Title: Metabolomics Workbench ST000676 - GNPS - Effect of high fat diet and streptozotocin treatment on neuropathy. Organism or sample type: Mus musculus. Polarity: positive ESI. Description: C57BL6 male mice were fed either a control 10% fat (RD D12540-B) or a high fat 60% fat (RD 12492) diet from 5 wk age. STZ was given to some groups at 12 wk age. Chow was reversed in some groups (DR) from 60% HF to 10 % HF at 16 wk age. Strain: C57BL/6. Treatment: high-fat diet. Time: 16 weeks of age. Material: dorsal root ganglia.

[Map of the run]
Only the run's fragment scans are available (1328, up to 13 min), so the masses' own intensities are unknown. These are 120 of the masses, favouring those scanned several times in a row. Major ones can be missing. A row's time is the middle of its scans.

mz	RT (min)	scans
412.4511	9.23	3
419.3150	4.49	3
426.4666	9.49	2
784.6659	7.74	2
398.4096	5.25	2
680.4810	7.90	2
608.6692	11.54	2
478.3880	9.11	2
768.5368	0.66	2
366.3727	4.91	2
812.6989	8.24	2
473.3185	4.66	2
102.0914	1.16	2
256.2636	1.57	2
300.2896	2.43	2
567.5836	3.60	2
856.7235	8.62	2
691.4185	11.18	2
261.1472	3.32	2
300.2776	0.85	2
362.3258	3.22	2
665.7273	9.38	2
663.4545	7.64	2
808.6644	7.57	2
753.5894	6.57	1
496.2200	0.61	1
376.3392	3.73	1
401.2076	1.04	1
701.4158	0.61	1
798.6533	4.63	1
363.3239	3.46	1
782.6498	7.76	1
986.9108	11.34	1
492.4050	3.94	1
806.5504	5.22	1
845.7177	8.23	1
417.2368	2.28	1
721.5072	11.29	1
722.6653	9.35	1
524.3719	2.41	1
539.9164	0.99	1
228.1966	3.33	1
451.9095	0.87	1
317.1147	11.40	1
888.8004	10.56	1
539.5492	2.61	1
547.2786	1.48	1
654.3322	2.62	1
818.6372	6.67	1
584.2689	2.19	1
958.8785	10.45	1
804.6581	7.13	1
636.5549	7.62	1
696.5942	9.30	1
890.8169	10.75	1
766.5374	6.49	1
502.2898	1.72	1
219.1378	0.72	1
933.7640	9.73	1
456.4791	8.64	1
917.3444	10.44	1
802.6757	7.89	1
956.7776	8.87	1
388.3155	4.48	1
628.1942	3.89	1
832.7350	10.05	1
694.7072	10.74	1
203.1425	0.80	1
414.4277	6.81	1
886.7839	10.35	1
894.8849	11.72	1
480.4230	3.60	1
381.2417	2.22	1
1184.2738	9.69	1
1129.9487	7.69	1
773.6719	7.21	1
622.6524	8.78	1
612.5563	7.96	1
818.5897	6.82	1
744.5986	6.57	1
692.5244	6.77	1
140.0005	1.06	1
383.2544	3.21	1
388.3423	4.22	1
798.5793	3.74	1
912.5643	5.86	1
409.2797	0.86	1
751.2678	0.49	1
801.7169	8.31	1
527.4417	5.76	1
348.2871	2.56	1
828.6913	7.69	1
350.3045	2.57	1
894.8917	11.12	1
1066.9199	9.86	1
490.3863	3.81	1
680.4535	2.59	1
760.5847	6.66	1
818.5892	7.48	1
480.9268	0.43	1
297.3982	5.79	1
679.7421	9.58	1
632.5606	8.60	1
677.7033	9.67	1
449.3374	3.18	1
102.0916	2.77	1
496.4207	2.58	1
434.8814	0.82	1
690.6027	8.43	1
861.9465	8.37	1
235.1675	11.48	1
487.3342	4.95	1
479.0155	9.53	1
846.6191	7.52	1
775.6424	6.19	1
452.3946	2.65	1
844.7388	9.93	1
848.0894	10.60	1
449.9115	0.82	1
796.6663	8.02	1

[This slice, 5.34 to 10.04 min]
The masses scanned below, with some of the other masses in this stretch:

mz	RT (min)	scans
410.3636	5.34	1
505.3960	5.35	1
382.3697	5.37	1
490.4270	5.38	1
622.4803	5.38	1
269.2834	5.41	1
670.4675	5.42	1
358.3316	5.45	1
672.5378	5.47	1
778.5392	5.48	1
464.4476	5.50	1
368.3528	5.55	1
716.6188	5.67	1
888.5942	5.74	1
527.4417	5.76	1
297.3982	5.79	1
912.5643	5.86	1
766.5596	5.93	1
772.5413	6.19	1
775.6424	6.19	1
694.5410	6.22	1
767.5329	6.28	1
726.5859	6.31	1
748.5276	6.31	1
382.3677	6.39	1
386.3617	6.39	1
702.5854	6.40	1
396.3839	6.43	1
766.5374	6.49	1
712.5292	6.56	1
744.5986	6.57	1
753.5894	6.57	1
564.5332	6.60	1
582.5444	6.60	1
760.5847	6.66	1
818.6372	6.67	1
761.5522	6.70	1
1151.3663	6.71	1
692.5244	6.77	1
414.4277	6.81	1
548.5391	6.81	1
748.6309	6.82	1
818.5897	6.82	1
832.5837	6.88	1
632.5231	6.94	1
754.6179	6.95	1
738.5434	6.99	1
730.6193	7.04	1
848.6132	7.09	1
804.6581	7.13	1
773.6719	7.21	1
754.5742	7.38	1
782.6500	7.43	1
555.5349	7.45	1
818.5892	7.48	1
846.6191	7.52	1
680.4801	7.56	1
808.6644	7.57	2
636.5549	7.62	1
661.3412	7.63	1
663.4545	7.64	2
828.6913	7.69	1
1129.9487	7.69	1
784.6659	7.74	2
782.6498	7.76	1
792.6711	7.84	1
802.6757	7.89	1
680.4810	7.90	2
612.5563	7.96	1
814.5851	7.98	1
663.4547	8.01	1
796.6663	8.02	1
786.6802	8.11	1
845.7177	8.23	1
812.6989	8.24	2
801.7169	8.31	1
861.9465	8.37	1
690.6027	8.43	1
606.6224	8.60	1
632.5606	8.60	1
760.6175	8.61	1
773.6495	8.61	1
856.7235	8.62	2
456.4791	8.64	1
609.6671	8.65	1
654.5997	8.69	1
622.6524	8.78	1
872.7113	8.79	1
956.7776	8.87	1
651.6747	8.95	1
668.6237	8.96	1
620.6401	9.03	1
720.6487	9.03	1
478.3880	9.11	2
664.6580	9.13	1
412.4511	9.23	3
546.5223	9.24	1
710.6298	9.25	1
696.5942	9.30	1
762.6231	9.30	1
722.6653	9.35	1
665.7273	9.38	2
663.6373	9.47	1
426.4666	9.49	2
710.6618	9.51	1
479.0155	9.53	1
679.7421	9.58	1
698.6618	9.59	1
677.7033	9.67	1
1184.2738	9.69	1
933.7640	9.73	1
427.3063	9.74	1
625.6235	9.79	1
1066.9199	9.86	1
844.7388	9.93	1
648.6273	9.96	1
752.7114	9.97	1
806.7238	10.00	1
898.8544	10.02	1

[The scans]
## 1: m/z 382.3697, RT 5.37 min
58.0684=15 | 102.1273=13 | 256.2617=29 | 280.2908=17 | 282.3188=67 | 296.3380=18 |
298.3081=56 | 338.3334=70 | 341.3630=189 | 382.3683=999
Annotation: Tentative composition C24H48NO2+. A better scan would help confirm this. Confidence 0.74.
Peak formulas, by exact mass:
382.3683 = C24H48NO2+ (precursor)
256.2617 = C16H34NO+ (loss of C8H14O)
102.1273 = C6H16N+

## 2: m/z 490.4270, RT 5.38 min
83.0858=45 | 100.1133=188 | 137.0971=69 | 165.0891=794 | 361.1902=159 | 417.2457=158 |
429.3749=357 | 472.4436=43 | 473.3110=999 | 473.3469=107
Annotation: Tentative composition C31H56NO3+. A better scan would help confirm this.

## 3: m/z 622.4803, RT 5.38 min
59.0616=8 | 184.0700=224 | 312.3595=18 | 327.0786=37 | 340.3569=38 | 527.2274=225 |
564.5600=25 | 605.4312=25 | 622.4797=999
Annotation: Tentative composition C33H69NO7P+.

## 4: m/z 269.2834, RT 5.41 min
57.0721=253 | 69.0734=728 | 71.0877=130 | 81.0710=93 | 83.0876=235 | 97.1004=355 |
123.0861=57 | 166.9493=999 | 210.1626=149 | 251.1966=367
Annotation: Tentative composition C18H37O+.

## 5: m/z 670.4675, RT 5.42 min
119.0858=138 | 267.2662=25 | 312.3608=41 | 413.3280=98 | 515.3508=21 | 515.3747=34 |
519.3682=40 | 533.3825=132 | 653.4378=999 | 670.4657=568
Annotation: Likely formula C40H60O7 ([M+NH4]+, ion C40H64NO7+). Confidence 0.79.
Peak formulas, by exact mass:
670.4657 = C40H64NO7+ (precursor)
653.4378 = C40H61O7+ (loss of NH3)
533.3825 = C32H53O6+ (loss of C8H11NO)
519.3682 = C31H51O6+ (loss of C9H13NO)
312.3608 = C21H46N+
119.0858 = C9H11+

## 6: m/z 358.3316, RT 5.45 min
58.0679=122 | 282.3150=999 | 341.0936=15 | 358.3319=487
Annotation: Tentative composition C21H44NO3+. Confidence 0.69.
Peak formulas, by exact mass:
358.3319 = C21H44NO3+ (precursor)
282.3150 = C19H40N+ (loss of C2H4O3)

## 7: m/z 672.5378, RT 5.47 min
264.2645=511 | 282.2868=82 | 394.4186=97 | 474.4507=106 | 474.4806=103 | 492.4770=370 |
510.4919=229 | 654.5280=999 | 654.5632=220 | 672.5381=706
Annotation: Likely formula C38H73NO8 ([M+H]+, ion C38H74NO8+). A better scan would help confirm this. Confidence 0.88.
Peak formulas, by exact mass:
672.5381 = C38H74NO8+ (precursor)
654.5280 = C38H72NO7+ (loss of H2O)
492.4770 = C32H62NO2+ (loss of C6H12O6)
474.4507 = C28H60NO4+ (loss of C10H14O4)

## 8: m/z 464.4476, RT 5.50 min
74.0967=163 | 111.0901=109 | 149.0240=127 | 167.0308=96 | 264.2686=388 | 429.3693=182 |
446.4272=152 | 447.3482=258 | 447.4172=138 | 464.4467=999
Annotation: Cer 18:1;O2/12:0, C30H59NO3, [M+H-H2O]+; ceramide by its class-specific fragments.
Peak formulas, by exact mass:
464.4467 = C30H58NO2+ (precursor)
447.4172 = C30H55O2+ (loss of NH3)
264.2686 = C18H34N+
74.0967 = C4H12N+

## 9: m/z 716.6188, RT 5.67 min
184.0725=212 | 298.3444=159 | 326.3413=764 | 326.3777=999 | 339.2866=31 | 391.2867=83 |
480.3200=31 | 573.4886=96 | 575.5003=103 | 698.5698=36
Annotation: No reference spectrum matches. Formula candidates: C45H82NO5+ 0.56. If right, neutral C45H78O5, [M+NH4]+. Assuming C45H82NO5+: assigned ions: 575.5003 C37H67O4+, 573.4886 C37H65O4+, 326.3777 C22H48N+, 326.3413 C21H44NO+.

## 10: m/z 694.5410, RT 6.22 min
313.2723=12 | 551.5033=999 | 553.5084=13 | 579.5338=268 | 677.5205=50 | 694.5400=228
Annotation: [M+NH4]+ of C37H73O8P; probably 1,2-dipalmitoyl-glycero-3-phosphoethanol, CCCCCCCCCCCCCCCC(=O)OCC(COP(=O)(O)OCC)OC(=O)CCCCCCCCCCCCCCC or a near isomer. Confidence 0.72.
Possible structures for C37H73O8P [M+NH4]+ (probability):
1,2-dipalmitoyl-glycero-3-phosphoethanol, CCCCCCCCCCCCCCCC(=O)OCC(COP(=O)(O)OCC)OC(=O)CCCCCCCCCCCCCCC (0.16)
none of these (0.84)
Peak formulas, by exact mass:
694.5400 = C37H77NO8P+ (precursor)
551.5033 = C35H67O4+

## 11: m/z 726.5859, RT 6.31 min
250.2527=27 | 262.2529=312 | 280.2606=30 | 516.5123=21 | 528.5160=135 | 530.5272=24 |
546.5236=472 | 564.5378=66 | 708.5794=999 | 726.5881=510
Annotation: Tentatively the lipid HexCer 36:2;O2 (C42H79NO8, [M+H]+). Confidence 0.63.
Peak formulas, by exact mass:
726.5881 = C42H80NO8+ (precursor)
708.5794 = C42H78NO7+ (loss of H2O)
564.5378 = C36H70NO3+ (loss of C6H10O5)
546.5236 = C36H68NO2+ (loss of C6H12O6)
528.5160 = C36H66NO+ (loss of C6H14O7)
262.2529 = C18H32N+

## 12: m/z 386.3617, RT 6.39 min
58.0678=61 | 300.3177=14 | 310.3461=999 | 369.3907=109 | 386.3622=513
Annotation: The ion is C23H48NO3+. Confidence 0.98.
Peak formulas, by exact mass:
386.3622 = C23H48NO3+ (precursor)
310.3461 = C21H44N+ (loss of C2H4O3)

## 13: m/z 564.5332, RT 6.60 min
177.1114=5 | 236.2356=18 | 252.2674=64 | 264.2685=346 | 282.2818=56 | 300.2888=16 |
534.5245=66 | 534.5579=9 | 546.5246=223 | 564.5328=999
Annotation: The ion is C36H70NO3+. Confidence 1.00.
Peak formulas, by exact mass:
564.5328 = C36H70NO3+ (precursor)
546.5246 = C36H68NO2+ (loss of H2O)
534.5245 = C35H68NO2+ (loss of CH2O)
300.2888 = C18H38NO2+
264.2685 = C18H34N+
252.2674 = C17H34N+
236.2356 = C16H30N+

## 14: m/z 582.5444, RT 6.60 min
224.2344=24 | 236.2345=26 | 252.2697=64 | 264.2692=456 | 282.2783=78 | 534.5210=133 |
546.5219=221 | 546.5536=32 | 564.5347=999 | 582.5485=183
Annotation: Lipid Cer 36:1;O3 (C36H71NO4, [M+H]+); chains and positions are not fixed. Confidence 0.97.
Peak formulas, by exact mass:
582.5485 = C36H72NO4+ (precursor)
564.5347 = C36H70NO3+ (loss of H2O)
546.5219 = C36H68NO2+ (loss of 2 H2O)
534.5210 = C35H68NO2+ (loss of CH4O2)
282.2783 = C18H36NO+
264.2692 = C18H34N+
252.2697 = C17H34N+

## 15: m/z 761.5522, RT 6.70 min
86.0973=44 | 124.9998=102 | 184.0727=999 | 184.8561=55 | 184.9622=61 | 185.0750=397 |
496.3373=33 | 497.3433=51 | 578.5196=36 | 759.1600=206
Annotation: Tentative composition C41H79NO9P+.

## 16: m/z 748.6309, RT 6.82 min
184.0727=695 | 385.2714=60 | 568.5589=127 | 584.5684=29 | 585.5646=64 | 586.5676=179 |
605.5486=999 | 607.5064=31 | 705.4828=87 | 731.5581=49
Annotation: Tentative composition C41H87N3O6P+. Confidence 0.72.
Peak formulas, by exact mass:
184.0727 = C5H15NO4P+

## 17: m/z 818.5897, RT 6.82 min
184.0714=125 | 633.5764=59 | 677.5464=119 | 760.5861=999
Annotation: Likely formula C44H84NO10P ([M+H]+, ion C44H85NO10P+). Confidence 0.97.
Peak formulas, by exact mass:
760.5861 = C42H83NO8P+ (loss of C2H2O2)
677.5464 = C38H78O7P+ (loss of C6H7NO3)

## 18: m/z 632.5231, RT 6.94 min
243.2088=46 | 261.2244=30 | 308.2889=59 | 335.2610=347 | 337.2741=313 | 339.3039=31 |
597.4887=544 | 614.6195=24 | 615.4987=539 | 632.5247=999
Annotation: The ion is C39H70NO5+. Confidence 1.00. Likely class: Glycerolipids.
Peak formulas, by exact mass:
632.5247 = C39H70NO5+ (precursor)
615.4987 = C39H67O5+ (loss of NH3)
597.4887 = C39H65O4+ (loss of H2O + NH3)
339.3039 = C25H39+
337.2741 = C21H37O3+
335.2610 = C24H33N+•

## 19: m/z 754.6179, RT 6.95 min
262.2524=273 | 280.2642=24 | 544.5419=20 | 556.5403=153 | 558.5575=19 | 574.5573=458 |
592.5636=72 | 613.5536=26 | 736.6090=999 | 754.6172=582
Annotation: Tentatively the lipid HexCer 38:2;O2 (C44H83NO8, [M+H]+). Confidence 0.65.
Peak formulas, by exact mass:
754.6172 = C44H84NO8+ (precursor)
736.6090 = C44H82NO7+ (loss of H2O)
592.5636 = C38H74NO3+ (loss of C6H10O5)
574.5573 = C38H72NO2+ (loss of C6H12O6)
262.2524 = C18H32N+

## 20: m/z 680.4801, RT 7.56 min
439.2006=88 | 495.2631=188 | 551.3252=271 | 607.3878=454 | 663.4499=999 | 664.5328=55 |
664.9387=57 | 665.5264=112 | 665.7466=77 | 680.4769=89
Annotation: Tentatively Tris(2,4-di-tert-butylphenyl)phosphate, CC(C)(C)c1ccc(OP(=O)(Oc2ccc(C(C)(C)C)cc2C(C)(C)C)Oc2ccc(C(C)(C)C)cc2C(C)(C)C)c(C(C)(C)C)c1 (C42H63O4P, [M+NH4]+). Confidence 0.60.
Possible structures for C42H63O4P [M+NH4]+ (probability):
Tris(2,4-di-tert-butylphenyl)phosphate, CC(C)(C)c1ccc(OP(=O)(Oc2ccc(C(C)(C)C)cc2C(C)(C)C)Oc2ccc(C(C)(C)C)cc2C(C)(C)C)c(C(C)(C)C)c1 (0.60)
tris(3,5-ditert-butylphenyl) phosphate, CC(C)(C)c1cc(OP(=O)(Oc2cc(C(C)(C)C)cc(C(C)(C)C)c2)Oc2cc(C(C)(C)C)cc(C(C)(C)C)c2)cc(C(C)(C)C)c1 (0.04)
none of these (0.36)
Peak formulas, by exact mass:
680.4769 = C42H67NO4P+ (precursor)
663.4499 = C42H64O4P+ (loss of NH3)
607.3878 = C38H56O4P+ (loss of C4H11N)
551.3252 = C34H48O4P+ (loss of C8H19N)
495.2631 = C30H40O4P+ (loss of C12H27N)
439.2006 = C26H32O4P+

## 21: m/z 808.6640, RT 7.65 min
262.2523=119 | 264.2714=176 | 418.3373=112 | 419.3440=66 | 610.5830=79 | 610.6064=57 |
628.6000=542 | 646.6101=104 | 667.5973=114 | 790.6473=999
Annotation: The ion is C48H90NO8+.

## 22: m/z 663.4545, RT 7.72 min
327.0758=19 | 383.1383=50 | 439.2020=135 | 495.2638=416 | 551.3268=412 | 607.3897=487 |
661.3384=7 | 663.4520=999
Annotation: Appears at about the same time as scan 20, and the two masses fit one molecule, C42H63O4P, as [M+NH4]+ there and [M+H]+ here. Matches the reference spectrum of Tris(2,4-di-tert-butylphenyl)phosphate. Formula C42H63O4P, ion [M+H]+, structure CC(C)(C)c1ccc(OP(=O)(Oc2ccc(C(C)(C)C)cc2C(C)(C)C)Oc2ccc(C(C)(C)C)cc2C(C)(C)C)c(C(C)(C)C)c1.
Peak formulas, by exact mass:
663.4520 = C42H64O4P+ (precursor)
607.3897 = C38H56O4P+ (loss of C4H8)
551.3268 = C34H48O4P+ (loss of C8H16)
495.2638 = C30H40O4P+ (loss of C12H24)
439.2020 = C26H32O4P+
383.1383 = C22H24O4P+

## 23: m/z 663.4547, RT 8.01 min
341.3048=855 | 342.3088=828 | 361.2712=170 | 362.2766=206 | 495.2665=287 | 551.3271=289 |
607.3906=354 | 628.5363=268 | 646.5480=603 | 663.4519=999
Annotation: Tentative composition C42H64O4P+.

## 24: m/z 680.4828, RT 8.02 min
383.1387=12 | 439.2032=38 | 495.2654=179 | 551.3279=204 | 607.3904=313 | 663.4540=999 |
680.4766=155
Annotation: Tentatively Tris(2,4-di-tert-butylphenyl)phosphate, CC(C)(C)c1ccc(OP(=O)(Oc2ccc(C(C)(C)C)cc2C(C)(C)C)Oc2ccc(C(C)(C)C)cc2C(C)(C)C)c(C(C)(C)C)c1 (C42H63O4P, [M+NH4]+). Confidence 0.61. Likely class: Organic phosphoric acids and derivatives.
Possible structures for C42H63O4P [M+NH4]+ (probability):
Tris(2,4-di-tert-butylphenyl)phosphate, CC(C)(C)c1ccc(OP(=O)(Oc2ccc(C(C)(C)C)cc2C(C)(C)C)Oc2ccc(C(C)(C)C)cc2C(C)(C)C)c(C(C)(C)C)c1 (0.61)
tris(3,5-ditert-butylphenyl) phosphate, CC(C)(C)c1cc(OP(=O)(Oc2cc(C(C)(C)C)cc(C(C)(C)C)c2)Oc2cc(C(C)(C)C)cc(C(C)(C)C)c2)cc(C(C)(C)C)c1 (0.04)
none of these (0.35)
Peak formulas, by exact mass:
680.4766 = C42H67NO4P+ (precursor)
663.4540 = C42H64O4P+ (loss of NH3)
607.3904 = C38H56O4P+ (loss of C4H11N)
551.3279 = C34H48O4P+ (loss of C8H19N)
495.2654 = C30H40O4P+ (loss of C12H27N)

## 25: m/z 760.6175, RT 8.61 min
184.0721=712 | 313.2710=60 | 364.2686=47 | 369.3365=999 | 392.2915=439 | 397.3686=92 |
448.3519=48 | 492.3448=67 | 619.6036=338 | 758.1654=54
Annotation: The ion is C43H87NO7P+. Confidence 1.00. Likely class: Glycerophospholipids.
Peak formulas, by exact mass:
619.6036 = C41H79O3+ (loss of C2H8NO4P)
492.3448 = C25H51NO6P+
448.3519 = C24H51NO4P+
397.3686 = C25H49O3+
392.2915 = C20H43NO4P+
369.3365 = C23H45O3+
184.0721 = C5H15NO4P+

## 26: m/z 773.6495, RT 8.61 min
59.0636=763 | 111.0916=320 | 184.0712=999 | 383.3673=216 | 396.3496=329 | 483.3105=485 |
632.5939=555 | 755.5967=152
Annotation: Tentative composition C44H90N2O6P+.

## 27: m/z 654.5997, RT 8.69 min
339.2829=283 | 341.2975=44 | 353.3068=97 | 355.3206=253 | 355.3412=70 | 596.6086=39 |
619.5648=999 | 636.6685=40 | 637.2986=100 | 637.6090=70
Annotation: Likely formula C40H76O5 ([M+NH4]+, ion C40H80NO5+). Confidence 0.97.
Peak formulas, by exact mass:
619.5648 = C40H75O4+ (loss of H2O + NH3)
355.3206 = C22H43O3+

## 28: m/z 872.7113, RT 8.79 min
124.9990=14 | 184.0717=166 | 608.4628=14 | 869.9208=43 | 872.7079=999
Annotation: The ion is C50H99NO8P+. Confidence 0.98.
Peak formulas, by exact mass:
872.7079 = C50H99NO8P+ (precursor)
608.4628 = C32H67NO7P+
124.9990 = C2H6O4P+

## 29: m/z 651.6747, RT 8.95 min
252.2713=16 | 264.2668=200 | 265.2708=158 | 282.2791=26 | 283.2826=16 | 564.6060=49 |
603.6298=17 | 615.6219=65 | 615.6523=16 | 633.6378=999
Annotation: Tentative composition C42H87N2O2+. Another ion of the same compound would help confirm this. Confidence 0.72.
Peak formulas, by exact mass:
564.6060 = C38H78NO+ (loss of C4H9NO)
264.2668 = C18H34N+

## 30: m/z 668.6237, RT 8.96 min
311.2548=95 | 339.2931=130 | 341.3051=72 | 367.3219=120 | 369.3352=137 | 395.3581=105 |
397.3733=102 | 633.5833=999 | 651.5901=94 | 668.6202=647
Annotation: Likely formula C41H78O5 ([M+NH4]+, ion C41H82NO5+). Confidence 0.98.
Peak formulas, by exact mass:
668.6202 = C41H82NO5+ (precursor)
651.5901 = C41H79O5+ (loss of NH3)
633.5833 = C41H77O4+ (loss of H2O + NH3)
369.3352 = C23H45O3+
367.3219 = C23H43O3+
341.3051 = C21H41O3+
339.2931 = C24H37N+•

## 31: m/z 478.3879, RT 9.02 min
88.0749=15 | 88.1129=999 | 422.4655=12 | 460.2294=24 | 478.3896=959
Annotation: Tentative composition C29H52NO4+. Confidence 0.63.
Peak formulas, by exact mass:
478.3896 = C29H52NO4+ (precursor)
88.1129 = C5H14N+

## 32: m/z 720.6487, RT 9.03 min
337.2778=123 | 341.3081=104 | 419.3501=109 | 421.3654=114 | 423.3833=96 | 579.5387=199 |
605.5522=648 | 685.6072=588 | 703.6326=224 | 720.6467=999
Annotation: The ion is C45H86NO5+. Confidence 0.99.
Peak formulas, by exact mass:
720.6467 = C45H86NO5+ (precursor)
423.3833 = C27H51O3+
421.3654 = C27H49O3+
419.3501 = C27H47O3+
341.3081 = C24H39N+•
337.2778 = C24H35N+•

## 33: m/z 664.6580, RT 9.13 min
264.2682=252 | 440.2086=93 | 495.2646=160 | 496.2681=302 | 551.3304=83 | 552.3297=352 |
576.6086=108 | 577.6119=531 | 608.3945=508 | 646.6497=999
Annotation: Likely formula C43H85NO3 ([M+H]+, ion C43H86NO3+). Confidence 0.97. Likely class: Sphingolipids.
Peak formulas, by exact mass:
646.6497 = C43H84NO2+ (loss of H2O)
576.6086 = C39H78NO+ (loss of C4H8O2)
264.2682 = C18H34N+

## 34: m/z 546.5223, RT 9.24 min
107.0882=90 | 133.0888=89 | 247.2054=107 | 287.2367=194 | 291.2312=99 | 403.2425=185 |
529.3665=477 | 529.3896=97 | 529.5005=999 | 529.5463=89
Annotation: Likely formula C36H64O2 ([M+NH4]+, ion C36H68NO2+). A better scan would help confirm this. Confidence 0.73.
Possible structures for C36H64O2 [M+NH4]+ (probability):
hexadecyl (5Z,8Z,11Z,14Z)-icosa-5,8,11,14-tetraenoate, CCCCCC=CCC=CCC=CCC=CCCCC(=O)OCCCCCCCCCCCCCCCC (0.47)
none of these (0.53)
Peak formulas, by exact mass:
529.5005 = C36H65O2+ (loss of NH3)
291.2312 = C19H31O2+
287.2367 = C20H31O+
247.2054 = C17H27O+

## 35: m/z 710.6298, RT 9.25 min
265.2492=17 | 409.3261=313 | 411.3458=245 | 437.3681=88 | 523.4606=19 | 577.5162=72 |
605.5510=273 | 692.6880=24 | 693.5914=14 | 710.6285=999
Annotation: The ion is C43H84NO6+. Confidence 1.00.
Peak formulas, by exact mass:
710.6285 = C43H84NO6+ (precursor)
605.5510 = C39H73O4+ (loss of C4H11NO2)
577.5162 = C37H69O4+ (loss of C6H15NO2)
411.3458 = C25H47O4+

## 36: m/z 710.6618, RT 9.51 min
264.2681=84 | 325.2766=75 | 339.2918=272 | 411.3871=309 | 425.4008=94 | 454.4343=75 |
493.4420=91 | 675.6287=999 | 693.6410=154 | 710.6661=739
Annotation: The ion is C44H88NO5+. Confidence 1.00. Likely class: Glycerolipids.
Peak formulas, by exact mass:
710.6661 = C44H88NO5+ (precursor)
693.6410 = C44H85O5+ (loss of NH3)
675.6287 = C44H83O4+ (loss of H2O + NH3)
425.4008 = C27H53O3+
339.2918 = C24H37N+•
264.2681 = C18H34N+

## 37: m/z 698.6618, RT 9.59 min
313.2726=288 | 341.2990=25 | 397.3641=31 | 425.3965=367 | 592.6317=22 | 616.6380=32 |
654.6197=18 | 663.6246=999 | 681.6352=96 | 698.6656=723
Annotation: DG 16:0_24:0, C43H84O5, [M+NH4]+; diacylglycerol by its class-specific fragments.
Peak formulas, by exact mass:
698.6656 = C43H88NO5+ (precursor)
681.6352 = C43H85O5+ (loss of NH3)
663.6246 = C43H83O4+ (loss of H2O + NH3)
425.3965 = C27H53O3+
313.2726 = C19H37O3+

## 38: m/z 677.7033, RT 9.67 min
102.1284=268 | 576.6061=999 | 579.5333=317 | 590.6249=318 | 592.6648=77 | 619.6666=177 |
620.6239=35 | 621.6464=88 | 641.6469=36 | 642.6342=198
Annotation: Likely inorganic or metal-containing ion. Confidence 0.80.

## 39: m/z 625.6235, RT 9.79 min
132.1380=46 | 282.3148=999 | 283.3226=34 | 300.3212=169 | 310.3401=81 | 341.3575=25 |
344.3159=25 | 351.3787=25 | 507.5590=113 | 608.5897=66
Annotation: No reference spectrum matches. Formula candidates: C39H81N2O3+ 0.66. If right, neutral C39H80N2O3, [M+H]+. Assuming C39H81N2O3+: assigned ions: 507.5590 C34H71N2+, 282.3148 C19H40N+, 132.1380 C7H18NO+.

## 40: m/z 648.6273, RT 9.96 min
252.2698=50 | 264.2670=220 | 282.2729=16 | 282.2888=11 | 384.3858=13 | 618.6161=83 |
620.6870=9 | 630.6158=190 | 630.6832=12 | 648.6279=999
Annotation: Likely formula C42H81NO3 ([M+H]+, ion C42H82NO3+). A better scan would help confirm this. Confidence 0.86.
Peak formulas, by exact mass:
648.6279 = C42H82NO3+ (precursor)
630.6158 = C42H80NO2+ (loss of H2O)
618.6161 = C41H80NO2+ (loss of CH2O)
264.2670 = C18H34N+
252.2698 = C17H34N+

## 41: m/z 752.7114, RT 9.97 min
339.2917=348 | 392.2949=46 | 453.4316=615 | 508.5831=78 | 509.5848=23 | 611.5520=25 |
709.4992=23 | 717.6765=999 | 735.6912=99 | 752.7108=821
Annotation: The ion is C47H94NO5+. Confidence 1.00. Likely class: Glycerolipids.
Peak formulas, by exact mass:
752.7108 = C47H94NO5+ (precursor)
717.6765 = C47H89O4+ (loss of H2O + NH3)
508.5831 = C35H74N+
453.4316 = C29H57O3+
339.2917 = C24H37N+•

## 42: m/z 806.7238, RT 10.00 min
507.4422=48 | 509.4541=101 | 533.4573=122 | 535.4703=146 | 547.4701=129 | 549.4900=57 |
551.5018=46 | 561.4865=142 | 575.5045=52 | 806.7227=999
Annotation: The ion is C50H96NO6+. Confidence 1.00. Likely class: Glycerolipids.
Peak formulas, by exact mass:
806.7227 = C50H96NO6+ (precursor)
575.5045 = C37H67O4+
561.4865 = C36H65O4+
551.5018 = C35H67O4+
549.4900 = C35H65O4+
547.4701 = C35H63O4+
535.4703 = C34H63O4+
533.4573 = C34H61O4+
509.4541 = C32H61O4+
507.4422 = C32H59O4+

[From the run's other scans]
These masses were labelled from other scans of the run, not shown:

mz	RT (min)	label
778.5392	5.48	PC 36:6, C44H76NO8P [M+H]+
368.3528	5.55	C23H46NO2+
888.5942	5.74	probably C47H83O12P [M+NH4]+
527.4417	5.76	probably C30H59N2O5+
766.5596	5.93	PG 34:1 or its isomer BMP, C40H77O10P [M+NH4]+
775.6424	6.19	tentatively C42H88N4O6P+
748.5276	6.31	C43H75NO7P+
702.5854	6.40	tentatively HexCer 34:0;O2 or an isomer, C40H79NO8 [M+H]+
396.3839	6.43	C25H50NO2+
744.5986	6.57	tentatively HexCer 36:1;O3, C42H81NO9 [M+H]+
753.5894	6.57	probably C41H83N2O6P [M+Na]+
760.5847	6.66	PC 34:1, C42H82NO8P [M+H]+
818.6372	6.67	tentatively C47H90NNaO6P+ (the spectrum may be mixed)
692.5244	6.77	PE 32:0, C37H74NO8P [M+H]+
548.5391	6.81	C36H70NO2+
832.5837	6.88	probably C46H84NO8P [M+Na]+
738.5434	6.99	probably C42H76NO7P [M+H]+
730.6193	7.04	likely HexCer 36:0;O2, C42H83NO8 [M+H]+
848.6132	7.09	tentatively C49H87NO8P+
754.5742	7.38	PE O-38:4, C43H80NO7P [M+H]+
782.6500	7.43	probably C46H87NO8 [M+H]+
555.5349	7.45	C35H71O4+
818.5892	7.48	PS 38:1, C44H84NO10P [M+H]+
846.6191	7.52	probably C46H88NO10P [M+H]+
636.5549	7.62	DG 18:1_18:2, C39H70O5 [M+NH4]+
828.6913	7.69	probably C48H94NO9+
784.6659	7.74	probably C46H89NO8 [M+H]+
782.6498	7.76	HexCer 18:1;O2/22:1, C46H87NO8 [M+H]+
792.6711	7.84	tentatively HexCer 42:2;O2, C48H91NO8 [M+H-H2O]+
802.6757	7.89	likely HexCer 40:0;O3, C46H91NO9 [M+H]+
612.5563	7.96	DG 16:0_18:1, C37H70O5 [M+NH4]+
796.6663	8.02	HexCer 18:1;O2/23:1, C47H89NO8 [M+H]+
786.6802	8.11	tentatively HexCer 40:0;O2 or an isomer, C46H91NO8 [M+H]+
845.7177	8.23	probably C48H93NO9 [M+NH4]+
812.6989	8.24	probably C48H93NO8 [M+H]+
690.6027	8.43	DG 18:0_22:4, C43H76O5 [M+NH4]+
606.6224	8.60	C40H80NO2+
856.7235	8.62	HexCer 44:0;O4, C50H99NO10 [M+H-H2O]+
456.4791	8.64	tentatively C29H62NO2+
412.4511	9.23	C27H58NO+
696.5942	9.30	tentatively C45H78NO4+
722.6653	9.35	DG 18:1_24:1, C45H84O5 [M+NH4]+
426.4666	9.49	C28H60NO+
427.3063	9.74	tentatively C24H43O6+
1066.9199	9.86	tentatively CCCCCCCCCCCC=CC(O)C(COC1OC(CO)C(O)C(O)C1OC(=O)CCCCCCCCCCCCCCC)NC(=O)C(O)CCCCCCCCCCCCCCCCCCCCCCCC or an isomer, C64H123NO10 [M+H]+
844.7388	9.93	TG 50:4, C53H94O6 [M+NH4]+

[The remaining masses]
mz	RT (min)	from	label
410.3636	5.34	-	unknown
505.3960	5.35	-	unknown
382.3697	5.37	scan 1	tentatively C24H48NO2+
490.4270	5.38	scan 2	tentatively C31H56NO3+
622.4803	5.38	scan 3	tentatively C33H69NO7P+
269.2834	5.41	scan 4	tentatively C18H37O+
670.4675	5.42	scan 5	probably C40H60O7 [M+NH4]+
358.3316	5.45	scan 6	tentatively C21H44NO3+
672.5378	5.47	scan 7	probably C38H73NO8 [M+H]+
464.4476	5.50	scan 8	Cer 18:1;O2/12:0, C30H59NO3 [M+H-H2O]+
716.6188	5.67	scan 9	unknown
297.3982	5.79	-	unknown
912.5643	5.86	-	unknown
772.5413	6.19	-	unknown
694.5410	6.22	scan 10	likely 1,2-dipalmitoyl-glycero-3-phosphoethanol or an isomer, C37H73O8P [M+NH4]+
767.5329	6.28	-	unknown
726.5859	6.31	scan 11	tentatively HexCer 36:2;O2, C42H79NO8 [M+H]+
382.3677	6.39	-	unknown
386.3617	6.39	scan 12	C23H48NO3+
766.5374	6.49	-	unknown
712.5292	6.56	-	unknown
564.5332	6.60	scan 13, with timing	probably [M+H-H2O]+ of the molecule that gives 582.5444 (Cer 36:1;O3)
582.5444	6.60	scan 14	Cer 36:1;O3, C36H71NO4 [M+H]+
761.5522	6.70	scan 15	perhaps an isotope peak of C41H79NO9P+
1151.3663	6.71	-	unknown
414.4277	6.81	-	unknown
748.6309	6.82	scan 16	tentatively C41H87N3O6P+
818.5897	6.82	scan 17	probably C44H84NO10P [M+H]+
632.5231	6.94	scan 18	C39H70NO5+
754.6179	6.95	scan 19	tentatively HexCer 38:2;O2, C44H83NO8 [M+H]+
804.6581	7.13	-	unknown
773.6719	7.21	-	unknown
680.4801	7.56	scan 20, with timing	probably [M+NH4]+ of the molecule that gives 663.4545 (putatively Tris(2,4-di-tert-butylphenyl)phosphate), usually a lab contaminant
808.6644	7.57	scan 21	probably C48H90NO8+
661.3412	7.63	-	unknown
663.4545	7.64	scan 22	putatively Tris(2,4-di-tert-butylphenyl)phosphate, C42H63O4P [M+H]+, usually a lab contaminant
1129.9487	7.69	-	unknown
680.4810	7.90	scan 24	tentatively Tris(2,4-di-tert-butylphenyl)phosphate, C42H63O4P [M+NH4]+, usually a lab contaminant
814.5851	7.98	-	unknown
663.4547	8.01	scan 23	tentatively C42H64O4P+
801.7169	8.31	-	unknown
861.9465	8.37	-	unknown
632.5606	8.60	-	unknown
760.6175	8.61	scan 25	C43H87NO7P+
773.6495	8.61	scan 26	tentatively C44H90N2O6P+
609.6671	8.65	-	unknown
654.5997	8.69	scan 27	probably C40H76O5 [M+NH4]+
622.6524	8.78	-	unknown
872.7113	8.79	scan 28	C50H99NO8P+
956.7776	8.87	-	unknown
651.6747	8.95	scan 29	tentatively C42H87N2O2+
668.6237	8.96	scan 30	probably C41H78O5 [M+NH4]+
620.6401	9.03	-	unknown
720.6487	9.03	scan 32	C45H86NO5+
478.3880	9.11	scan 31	tentatively C29H52NO4+
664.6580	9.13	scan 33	probably C43H85NO3 [M+H]+
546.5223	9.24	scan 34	probably C36H64O2 [M+NH4]+
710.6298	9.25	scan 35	C43H84NO6+
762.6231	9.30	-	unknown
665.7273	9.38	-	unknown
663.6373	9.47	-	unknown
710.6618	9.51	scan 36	C44H88NO5+
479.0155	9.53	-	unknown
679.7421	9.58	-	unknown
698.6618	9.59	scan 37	DG 16:0_24:0, C43H84O5 [M+NH4]+
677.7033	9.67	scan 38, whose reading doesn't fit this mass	unknown
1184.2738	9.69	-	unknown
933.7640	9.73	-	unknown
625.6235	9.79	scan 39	unknown
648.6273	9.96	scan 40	probably C42H81NO3 [M+H]+
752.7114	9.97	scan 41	C47H94NO5+
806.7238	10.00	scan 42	C50H96NO6+
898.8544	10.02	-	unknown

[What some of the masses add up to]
- At 6.60 min, 2 masses probably come from one molecule, Cer 36:1;O3 (C36H71NO4): 582.5444 [M+H]+ and 564.5332 [M+H-H2O]+.
- At 7.64 min, 2 masses probably come from one molecule, putatively Tris(2,4-di-tert-butylphenyl)phosphate (C42H63O4P), usually a lab contaminant: 663.4545 [M+H]+ and 680.4801 [M+NH4]+.